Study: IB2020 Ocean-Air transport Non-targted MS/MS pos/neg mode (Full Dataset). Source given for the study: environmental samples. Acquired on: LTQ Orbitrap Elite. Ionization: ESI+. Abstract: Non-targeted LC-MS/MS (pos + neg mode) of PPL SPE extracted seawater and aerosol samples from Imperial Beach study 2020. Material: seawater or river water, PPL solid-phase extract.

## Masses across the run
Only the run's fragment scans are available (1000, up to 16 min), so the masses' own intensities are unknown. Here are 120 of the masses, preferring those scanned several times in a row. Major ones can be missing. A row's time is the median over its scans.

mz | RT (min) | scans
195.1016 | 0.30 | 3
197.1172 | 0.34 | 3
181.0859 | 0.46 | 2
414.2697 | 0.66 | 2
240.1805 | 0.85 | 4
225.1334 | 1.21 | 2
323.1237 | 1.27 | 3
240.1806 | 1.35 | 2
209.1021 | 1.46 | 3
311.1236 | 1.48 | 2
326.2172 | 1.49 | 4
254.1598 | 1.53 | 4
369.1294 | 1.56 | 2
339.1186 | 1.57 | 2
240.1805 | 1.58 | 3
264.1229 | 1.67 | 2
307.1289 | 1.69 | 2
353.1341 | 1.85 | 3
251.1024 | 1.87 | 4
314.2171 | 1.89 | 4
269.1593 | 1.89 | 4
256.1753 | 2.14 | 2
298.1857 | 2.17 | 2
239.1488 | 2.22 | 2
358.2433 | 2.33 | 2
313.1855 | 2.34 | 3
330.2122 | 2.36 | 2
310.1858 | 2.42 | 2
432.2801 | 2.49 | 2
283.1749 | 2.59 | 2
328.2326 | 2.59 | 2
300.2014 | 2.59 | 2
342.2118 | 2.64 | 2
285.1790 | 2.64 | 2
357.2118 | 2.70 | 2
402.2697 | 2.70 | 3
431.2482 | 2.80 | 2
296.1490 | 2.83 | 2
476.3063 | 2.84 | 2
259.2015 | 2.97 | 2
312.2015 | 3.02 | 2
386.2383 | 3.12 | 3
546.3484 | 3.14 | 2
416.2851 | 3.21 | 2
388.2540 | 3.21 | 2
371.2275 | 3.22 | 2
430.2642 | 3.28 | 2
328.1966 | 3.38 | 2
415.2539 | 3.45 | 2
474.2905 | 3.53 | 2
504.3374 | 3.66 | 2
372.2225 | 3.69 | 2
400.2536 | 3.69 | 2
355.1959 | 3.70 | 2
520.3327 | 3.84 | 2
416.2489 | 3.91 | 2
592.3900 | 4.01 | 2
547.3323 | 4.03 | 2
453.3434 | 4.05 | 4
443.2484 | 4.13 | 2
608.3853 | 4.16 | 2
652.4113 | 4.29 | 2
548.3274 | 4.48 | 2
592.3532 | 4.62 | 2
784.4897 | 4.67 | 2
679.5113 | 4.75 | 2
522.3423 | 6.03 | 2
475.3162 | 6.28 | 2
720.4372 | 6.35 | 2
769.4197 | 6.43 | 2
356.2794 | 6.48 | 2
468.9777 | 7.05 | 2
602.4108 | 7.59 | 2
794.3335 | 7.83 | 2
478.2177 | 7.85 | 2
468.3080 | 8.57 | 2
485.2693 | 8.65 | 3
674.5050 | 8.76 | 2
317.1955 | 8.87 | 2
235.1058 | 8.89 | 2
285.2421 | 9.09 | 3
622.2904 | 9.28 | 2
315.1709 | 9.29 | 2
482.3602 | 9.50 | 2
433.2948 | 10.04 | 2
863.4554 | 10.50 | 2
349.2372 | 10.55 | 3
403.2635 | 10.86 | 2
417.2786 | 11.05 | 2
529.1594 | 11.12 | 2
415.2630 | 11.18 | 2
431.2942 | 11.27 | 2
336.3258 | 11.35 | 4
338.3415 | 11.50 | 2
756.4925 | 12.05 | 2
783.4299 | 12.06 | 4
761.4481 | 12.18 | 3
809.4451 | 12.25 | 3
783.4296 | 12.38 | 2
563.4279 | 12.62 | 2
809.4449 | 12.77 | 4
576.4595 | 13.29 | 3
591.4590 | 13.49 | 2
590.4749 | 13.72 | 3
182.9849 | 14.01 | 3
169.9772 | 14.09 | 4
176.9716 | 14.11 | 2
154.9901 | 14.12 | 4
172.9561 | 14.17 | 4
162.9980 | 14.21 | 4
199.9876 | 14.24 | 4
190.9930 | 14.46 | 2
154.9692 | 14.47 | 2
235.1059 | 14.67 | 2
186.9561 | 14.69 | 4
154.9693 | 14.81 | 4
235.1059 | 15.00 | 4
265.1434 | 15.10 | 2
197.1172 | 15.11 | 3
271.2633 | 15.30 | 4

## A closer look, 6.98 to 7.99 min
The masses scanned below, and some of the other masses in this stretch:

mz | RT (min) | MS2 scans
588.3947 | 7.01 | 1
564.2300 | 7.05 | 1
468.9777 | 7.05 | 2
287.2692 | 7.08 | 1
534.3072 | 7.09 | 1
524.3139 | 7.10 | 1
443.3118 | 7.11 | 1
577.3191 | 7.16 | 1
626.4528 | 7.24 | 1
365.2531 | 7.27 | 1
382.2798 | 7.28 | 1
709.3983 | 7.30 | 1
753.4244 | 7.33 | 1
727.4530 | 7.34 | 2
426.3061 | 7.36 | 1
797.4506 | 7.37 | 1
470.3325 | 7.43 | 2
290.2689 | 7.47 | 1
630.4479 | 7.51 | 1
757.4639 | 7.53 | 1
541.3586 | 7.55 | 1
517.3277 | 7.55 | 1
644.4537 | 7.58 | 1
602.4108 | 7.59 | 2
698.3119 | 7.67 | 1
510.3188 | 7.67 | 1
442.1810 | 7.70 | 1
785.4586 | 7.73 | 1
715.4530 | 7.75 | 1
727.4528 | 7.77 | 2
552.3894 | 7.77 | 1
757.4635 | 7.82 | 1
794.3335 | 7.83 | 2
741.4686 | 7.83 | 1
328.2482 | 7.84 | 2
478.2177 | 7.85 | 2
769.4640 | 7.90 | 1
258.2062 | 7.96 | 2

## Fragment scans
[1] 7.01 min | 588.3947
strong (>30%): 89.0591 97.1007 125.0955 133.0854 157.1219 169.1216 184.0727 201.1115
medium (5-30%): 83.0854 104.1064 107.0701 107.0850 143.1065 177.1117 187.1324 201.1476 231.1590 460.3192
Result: Fragments with one fitting formula: 169.1216 C10H17O2+, 157.1219 C9H17O2+, 143.1065 C8H15O2+, 133.0854 C6H13O3+, 125.0955 C8H13O+, 107.0850 C8H11+, 107.0701 C4H11O3+, 104.1064 C5H14NO+, 97.1007 C7H13+, 89.0591 C4H9O2+, 83.0854 C6H11+. Commonly read as 133.0854 (polyethylene glycol unit), 104.1064 (choline), 89.0591 (polyethylene glycol unit), though other structures fit. Formula candidates: C27H58NO12+ 0.45. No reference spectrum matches.

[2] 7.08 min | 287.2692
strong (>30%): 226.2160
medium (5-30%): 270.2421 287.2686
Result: Likely formula C16H34N2O2 ([M+H]+, ion C16H35N2O2+).
Peaks: 226.2160 C14H28NO+ (loss of C2H7NO); 270.2421 C16H32NO2+ (loss of NH3); 287.2686 C16H35N2O2+ (precursor)
Ranked candidates for C16H34N2O2 [M+H]+: N-[2-(2-hydroxyethylamino)ethyl]dodecanamide, CCCCCCCCCCCC(=O)NCCNCCO, p=0.46; other, p=0.54

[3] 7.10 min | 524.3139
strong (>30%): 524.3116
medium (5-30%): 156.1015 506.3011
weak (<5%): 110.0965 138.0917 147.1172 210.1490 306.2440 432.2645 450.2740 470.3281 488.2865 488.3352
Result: Precursor loses H2O to 506.3011. Fragments with one fitting formula: 156.1015 C8H14NO2+. Formula: undetermined. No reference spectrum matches.

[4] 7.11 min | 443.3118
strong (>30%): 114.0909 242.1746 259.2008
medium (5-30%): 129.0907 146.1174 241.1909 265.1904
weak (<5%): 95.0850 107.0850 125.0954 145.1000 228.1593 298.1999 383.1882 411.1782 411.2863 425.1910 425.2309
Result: Likely formula C23H42N2O6 ([M+H]+, ion C23H43N2O6+).
Peaks: 114.0909 C6H12NO+; 129.0907 C7H13O2+; 146.1174 C7H16NO2+; 228.1593 C12H22NO3+; 241.1909 C13H25N2O2+; 242.1746 C13H24NO3+; 259.2008 C13H27N2O3+; 265.1904 C15H25N2O2+

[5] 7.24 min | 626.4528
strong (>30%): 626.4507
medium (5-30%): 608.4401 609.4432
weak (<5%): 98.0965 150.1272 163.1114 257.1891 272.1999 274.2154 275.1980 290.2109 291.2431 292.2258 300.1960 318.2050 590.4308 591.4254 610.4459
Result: Ion formula probably C37H60N3O5+.
Peaks: 150.1272 C10H16N+; 257.1891 C18H25O+; 272.1999 C18H26NO+; 274.2154 C18H28NO+; 290.2109 C18H28NO2+; 292.2258 C18H30NO2+; 318.2050 C19H28NO3+; 590.4308 C37H56N3O3+ (loss of 2 H2O); 608.4401 C37H58N3O4+ (loss of H2O); 626.4507 C37H60N3O5+ (precursor)

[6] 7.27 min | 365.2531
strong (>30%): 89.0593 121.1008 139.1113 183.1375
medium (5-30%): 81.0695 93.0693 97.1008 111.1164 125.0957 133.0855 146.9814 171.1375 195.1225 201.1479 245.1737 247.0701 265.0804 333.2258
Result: Likely formula C18H36O7 ([M+H]+, ion C18H37O7+).
Peaks: 81.0695 C6H9+; 89.0593 C4H9O2+; 93.0693 C7H9+; 97.1008 C7H13+; 111.1164 C8H15+; 121.1008 C9H13+; 125.0957 C8H13O+; 133.0855 C6H13O3+; 139.1113 C9H15O+; 171.1375 C10H19O2+; 183.1375 C11H19O2+; 195.1225 C8H19O5+; 201.1479 C11H21O3+; 245.1737 C13H25O4+; 333.2258 C17H33O6+ (loss of CH4O)

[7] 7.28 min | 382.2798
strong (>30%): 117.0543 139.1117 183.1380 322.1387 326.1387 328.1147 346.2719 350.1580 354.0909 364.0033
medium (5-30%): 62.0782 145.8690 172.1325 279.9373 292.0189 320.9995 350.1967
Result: Fragments with one fitting formula: 172.1325 C9H18NO2+, 139.1117 C9H15O+, 117.0543 C5H9O3+. Formula: undetermined. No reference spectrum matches.

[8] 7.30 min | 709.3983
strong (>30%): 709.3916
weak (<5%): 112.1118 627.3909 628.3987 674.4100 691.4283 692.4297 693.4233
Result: Ion formula probably C32H62NaO15+. Another ion of the same compound would help confirm this.

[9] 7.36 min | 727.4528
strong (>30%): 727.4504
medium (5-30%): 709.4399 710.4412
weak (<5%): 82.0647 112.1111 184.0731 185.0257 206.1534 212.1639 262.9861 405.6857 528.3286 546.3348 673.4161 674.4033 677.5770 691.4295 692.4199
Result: Likely formula C41H62N2O9 ([M+H]+, ion C41H63N2O9+).
Peaks: 82.0647 C5H8N+; 206.1534 C13H20NO+; 212.1639 C12H22NO2+; 528.3286 C31H46NO6+; 691.4295 C41H59N2O7+ (loss of 2 H2O); 709.4399 C41H61N2O8+ (loss of H2O); 727.4504 C41H63N2O9+ (precursor)

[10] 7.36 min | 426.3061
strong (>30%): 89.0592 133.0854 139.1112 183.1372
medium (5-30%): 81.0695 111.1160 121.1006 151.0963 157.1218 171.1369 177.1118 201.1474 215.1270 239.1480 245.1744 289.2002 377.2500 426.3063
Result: Likely formula C20H40O8 ([M+NH4]+, ion C20H44NO8+).
Peaks: 81.0695 C6H9+; 89.0592 C4H9O2+; 111.1160 C8H15+; 121.1006 C9H13+; 133.0854 C6H13O3+; 139.1112 C9H15O+; 151.0963 C6H15O4+; 157.1218 C9H17O2+; 171.1369 C10H19O2+; 177.1118 C8H17O4+; 183.1372 C11H19O2+; 201.1474 C11H21O3+; 215.1270 C11H19O4+; 239.1480 C10H23O6+; 426.3063 C20H44NO8+ (precursor)
Ranked candidates for C20H40O8 [M+NH4]+: COC(=O)CCCCCCCCOCCOCCOCCOCCOCCO (in silico), p=0.13; other, p=0.87

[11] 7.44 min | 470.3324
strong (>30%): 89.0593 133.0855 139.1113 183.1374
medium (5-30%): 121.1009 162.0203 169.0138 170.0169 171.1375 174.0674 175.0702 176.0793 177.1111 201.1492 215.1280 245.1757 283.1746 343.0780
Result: Likely formula C22H44O9 ([M+NH4]+, ion C22H48NO9+). Likely class: Fatty Acyls.
Peaks: 89.0593 C4H9O2+; 121.1009 C9H13+; 133.0855 C6H13O3+; 139.1113 C9H15O+; 171.1375 C10H19O2+; 174.0674 C11H10O2+•; 177.1111 C8H17O4+; 183.1374 C11H19O2+; 245.1757 C16H23NO+•; 283.1746 C12H27O7+

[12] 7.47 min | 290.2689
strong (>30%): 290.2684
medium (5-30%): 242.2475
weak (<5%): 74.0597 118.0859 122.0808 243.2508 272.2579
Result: Likely formula C16H35NO3 ([M+H]+, ion C16H36NO3+). Likely class: Organonitrogen compounds.
Peaks: 74.0597 C3H8NO+; 118.0859 C5H12NO2+; 122.0808 C4H12NO3+; 242.2475 C15H32NO+ (loss of CH4O2); 272.2579 C16H34NO2+ (loss of H2O); 290.2684 C16H36NO3+ (precursor)
Ranked candidates for C16H35NO3 [M+H]+: N,N-bis(2-hydroxyethyl)dodecan-1-amine oxide, CCCCCCCCCCCC[N+]([O-])(CCO)CCO, p=0.46; other, p=0.54

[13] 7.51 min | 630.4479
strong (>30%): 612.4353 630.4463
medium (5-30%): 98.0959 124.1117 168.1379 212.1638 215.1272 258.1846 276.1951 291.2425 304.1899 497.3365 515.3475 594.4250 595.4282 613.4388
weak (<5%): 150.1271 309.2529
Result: The ion is C36H60N3O6+.
Peaks: 98.0959 C6H12N+; 124.1117 C8H14N+; 150.1271 C10H16N+; 168.1379 C10H18NO+; 212.1638 C12H22NO2+; 215.1272 C11H19O4+; 258.1846 C17H24NO+; 276.1951 C17H26NO2+; 291.2425 C18H31N2O+; 304.1899 C18H26NO3+; 309.2529 C18H33N2O2+; 497.3365 C30H45N2O4+; 515.3475 C30H47N2O5+; 594.4250 C36H56N3O4+ (loss of 2 H2O); 612.4353 C36H58N3O5+ (loss of H2O); 630.4463 C36H60N3O6+ (precursor)

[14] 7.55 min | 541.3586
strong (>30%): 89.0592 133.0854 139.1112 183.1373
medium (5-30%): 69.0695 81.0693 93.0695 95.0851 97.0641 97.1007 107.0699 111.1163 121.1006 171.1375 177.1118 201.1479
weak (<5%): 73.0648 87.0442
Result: Likely formula C26H52O11 ([M+H]+, ion C26H53O11+).
Peaks: 69.0695 C5H9+; 73.0648 C4H9O+; 81.0693 C6H9+; 87.0442 C4H7O2+; 89.0592 C4H9O2+; 93.0695 C7H9+; 95.0851 C7H11+; 97.0641 C6H9O+; 97.1007 C7H13+; 107.0699 C4H11O3+; 111.1163 C8H15+; 121.1006 C9H13+; 133.0854 C6H13O3+; 139.1112 C9H15O+; 171.1375 C10H19O2+; 177.1118 C8H17O4+; 183.1373 C11H19O2+; 201.1479 C11H21O3+
Ranked candidates for C26H52O11 [M+H]+: COC(=O)CCCCCCCCOCCOCCOCCOCCOCCOCCOCCOCCO (in silico), p=0.13; other, p=0.87

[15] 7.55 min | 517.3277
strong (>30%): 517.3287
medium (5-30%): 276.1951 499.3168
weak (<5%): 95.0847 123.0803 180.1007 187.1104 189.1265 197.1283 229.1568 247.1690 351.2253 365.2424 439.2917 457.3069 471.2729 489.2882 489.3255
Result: Fragments with one fitting formula: 123.0803 C8H11O+, 95.0847 C7H11+. Formula: undetermined. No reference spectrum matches.

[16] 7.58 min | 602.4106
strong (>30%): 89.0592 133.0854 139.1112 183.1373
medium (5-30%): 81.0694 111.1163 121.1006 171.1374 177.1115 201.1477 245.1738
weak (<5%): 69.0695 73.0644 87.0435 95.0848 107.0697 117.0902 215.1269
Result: Likely formula C28H56O12 ([M+NH4]+, ion C28H60NO12+). Likely class: Fatty Acyls.
Peaks: 81.0694 C6H9+; 87.0435 C4H7O2+; 89.0592 C4H9O2+; 107.0697 C4H11O3+; 111.1163 C8H15+; 117.0902 C6H13O2+; 121.1006 C9H13+; 133.0854 C6H13O3+; 139.1112 C9H15O+; 171.1374 C10H19O2+; 177.1115 C8H17O4+; 183.1373 C11H19O2+; 201.1477 C11H21O3+; 215.1269 C11H19O4+; 245.1738 C13H25O4+

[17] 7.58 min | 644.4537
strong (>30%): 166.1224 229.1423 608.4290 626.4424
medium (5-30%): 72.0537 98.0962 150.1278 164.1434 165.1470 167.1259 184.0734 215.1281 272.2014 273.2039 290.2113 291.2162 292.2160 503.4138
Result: Precursor loses 2 H2O to 608.4290. Fragments with one fitting formula: 166.1224 C10H16NO+, 98.0962 C6H12N+. Formula: undetermined. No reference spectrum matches.

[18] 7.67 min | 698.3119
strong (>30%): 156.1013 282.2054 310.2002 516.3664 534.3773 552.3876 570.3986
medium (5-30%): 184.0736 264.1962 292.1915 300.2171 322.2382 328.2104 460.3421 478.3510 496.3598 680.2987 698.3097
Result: Precursor loses H2O to 680.2987. Fragments with one fitting formula: 156.1013 C8H14NO2+. Formula: undetermined. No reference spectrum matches.

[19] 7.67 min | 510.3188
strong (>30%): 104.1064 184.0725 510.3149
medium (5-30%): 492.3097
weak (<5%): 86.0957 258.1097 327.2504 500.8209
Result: A weak lead: LPC 16:1;O, C24H48NO8P, [M+H]+.
Peaks: 104.1064 C5H14NO+; 184.0725 C5H15NO4P+; 510.3149 C24H49NO8P+ (precursor)

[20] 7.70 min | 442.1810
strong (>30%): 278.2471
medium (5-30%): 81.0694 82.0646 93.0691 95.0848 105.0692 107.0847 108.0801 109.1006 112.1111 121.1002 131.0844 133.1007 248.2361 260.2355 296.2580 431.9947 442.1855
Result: Fragments with one fitting formula: 133.1007 C10H13+, 131.0844 C10H11+, 121.1002 C9H13+, 112.1111 C7H14N+, 109.1006 C8H13+, 108.0801 C7H10N+, 107.0847 C8H11+, 105.0692 C8H9+, 95.0848 C7H11+, 93.0691 C7H9+, 82.0646 C5H8N+, 81.0694 C6H9+. Formula candidates: C21H33NO5PS+ 0.19. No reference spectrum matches.

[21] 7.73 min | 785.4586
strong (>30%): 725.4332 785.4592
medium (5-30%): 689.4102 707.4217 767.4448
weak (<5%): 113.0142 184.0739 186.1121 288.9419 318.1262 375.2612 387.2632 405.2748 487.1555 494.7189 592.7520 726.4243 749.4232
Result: Precursor loses H2O to 767.4448, C2H4O2 to 725.4332. Formula: undetermined. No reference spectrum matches.

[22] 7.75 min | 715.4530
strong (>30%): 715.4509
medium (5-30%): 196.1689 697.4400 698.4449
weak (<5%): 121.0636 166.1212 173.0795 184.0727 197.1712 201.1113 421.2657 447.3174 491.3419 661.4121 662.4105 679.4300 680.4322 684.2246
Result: Ion formula probably C40H63N2O9+.
Peaks: 121.0636 C8H9O+; 166.1212 C10H16NO+; 173.0795 C8H13O4+; 196.1689 C12H22NO+; 201.1113 C10H17O4+; 679.4300 C40H59N2O7+ (loss of 2 H2O); 697.4400 C40H61N2O8+ (loss of H2O); 698.4449 C40H62N2O8+•; 715.4509 C40H63N2O9+ (precursor)

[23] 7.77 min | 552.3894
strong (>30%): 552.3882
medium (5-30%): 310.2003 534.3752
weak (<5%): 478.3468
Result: Likely formula C31H53NO7 ([M+H]+, ion C31H54NO7+). Likely class: Steroids and steroid derivatives.
Peaks: 310.2003 C17H28NO4+; 534.3752 C31H52NO6+ (loss of H2O); 552.3882 C31H54NO7+ (precursor)

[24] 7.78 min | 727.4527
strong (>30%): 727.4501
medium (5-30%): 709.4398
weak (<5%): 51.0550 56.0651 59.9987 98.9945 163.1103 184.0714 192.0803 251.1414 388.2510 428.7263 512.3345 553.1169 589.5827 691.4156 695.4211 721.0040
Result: Likely formula C41H62N2O9 ([M+H]+, ion C41H63N2O9+). This scan alone may not settle the call.
Peaks: 163.1103 C11H15O+; 192.0803 C14H10N+; 251.1414 C18H19O+; 512.3345 C31H46NO5+; 709.4398 C41H61N2O8+ (loss of H2O); 727.4501 C41H63N2O9+ (precursor)

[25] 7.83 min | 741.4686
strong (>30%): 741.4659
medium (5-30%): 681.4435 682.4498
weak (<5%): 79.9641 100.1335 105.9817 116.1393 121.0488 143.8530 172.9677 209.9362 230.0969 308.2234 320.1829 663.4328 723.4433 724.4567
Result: Ion formula probably C45H66NaO7+. This scan alone may not settle the call.

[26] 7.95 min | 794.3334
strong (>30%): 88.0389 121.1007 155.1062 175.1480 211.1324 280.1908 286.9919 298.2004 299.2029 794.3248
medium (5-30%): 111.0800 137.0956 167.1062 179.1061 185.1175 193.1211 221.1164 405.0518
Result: Fragments with one fitting formula: 167.1062 C10H15O2+, 155.1062 C9H15O2+, 137.0956 C9H13O+, 121.1007 C9H13+, 111.0800 C7H11O+, 88.0389 C3H6NO2+. Formula: undetermined. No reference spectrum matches.

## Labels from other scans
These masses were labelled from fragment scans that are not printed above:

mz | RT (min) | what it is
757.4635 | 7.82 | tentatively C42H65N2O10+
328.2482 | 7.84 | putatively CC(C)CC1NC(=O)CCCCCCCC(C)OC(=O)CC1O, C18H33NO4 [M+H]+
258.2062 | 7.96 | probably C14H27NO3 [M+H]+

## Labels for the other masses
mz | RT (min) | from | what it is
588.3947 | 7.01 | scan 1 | unlabelled
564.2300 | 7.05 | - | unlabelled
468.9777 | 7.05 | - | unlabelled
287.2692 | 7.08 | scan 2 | probably C16H34N2O2 [M+H]+
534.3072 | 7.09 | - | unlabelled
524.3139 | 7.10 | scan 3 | unlabelled
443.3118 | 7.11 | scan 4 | probably C23H42N2O6 [M+H]+
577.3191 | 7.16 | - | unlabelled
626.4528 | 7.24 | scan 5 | tentatively C37H60N3O5+
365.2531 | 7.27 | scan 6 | probably C18H36O7 [M+H]+
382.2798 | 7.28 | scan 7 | unlabelled
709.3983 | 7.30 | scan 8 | tentatively C32H62NaO15+
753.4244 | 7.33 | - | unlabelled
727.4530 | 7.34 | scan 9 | probably C41H62N2O9 [M+H]+
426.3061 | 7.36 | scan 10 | probably C20H40O8 [M+NH4]+
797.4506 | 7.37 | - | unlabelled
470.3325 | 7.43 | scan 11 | probably C22H44O9 [M+NH4]+
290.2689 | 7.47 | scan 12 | probably C16H35NO3 [M+H]+
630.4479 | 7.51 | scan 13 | C36H60N3O6+
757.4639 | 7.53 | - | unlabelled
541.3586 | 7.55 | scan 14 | probably C26H52O11 [M+H]+
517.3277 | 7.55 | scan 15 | unlabelled
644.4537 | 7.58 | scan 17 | unlabelled
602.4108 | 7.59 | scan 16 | probably C28H56O12 [M+NH4]+
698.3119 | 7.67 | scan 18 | unlabelled
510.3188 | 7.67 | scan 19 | tentatively LPC 16:1;O, C24H48NO8P [M+H]+
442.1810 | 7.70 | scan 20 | unlabelled
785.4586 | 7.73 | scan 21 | unlabelled
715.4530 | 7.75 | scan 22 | tentatively C40H63N2O9+
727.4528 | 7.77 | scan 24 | probably C41H62N2O9 [M+H]+
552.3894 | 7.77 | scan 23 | probably C31H53NO7 [M+H]+
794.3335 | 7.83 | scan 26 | unlabelled
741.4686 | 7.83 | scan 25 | tentatively C45H66NaO7+
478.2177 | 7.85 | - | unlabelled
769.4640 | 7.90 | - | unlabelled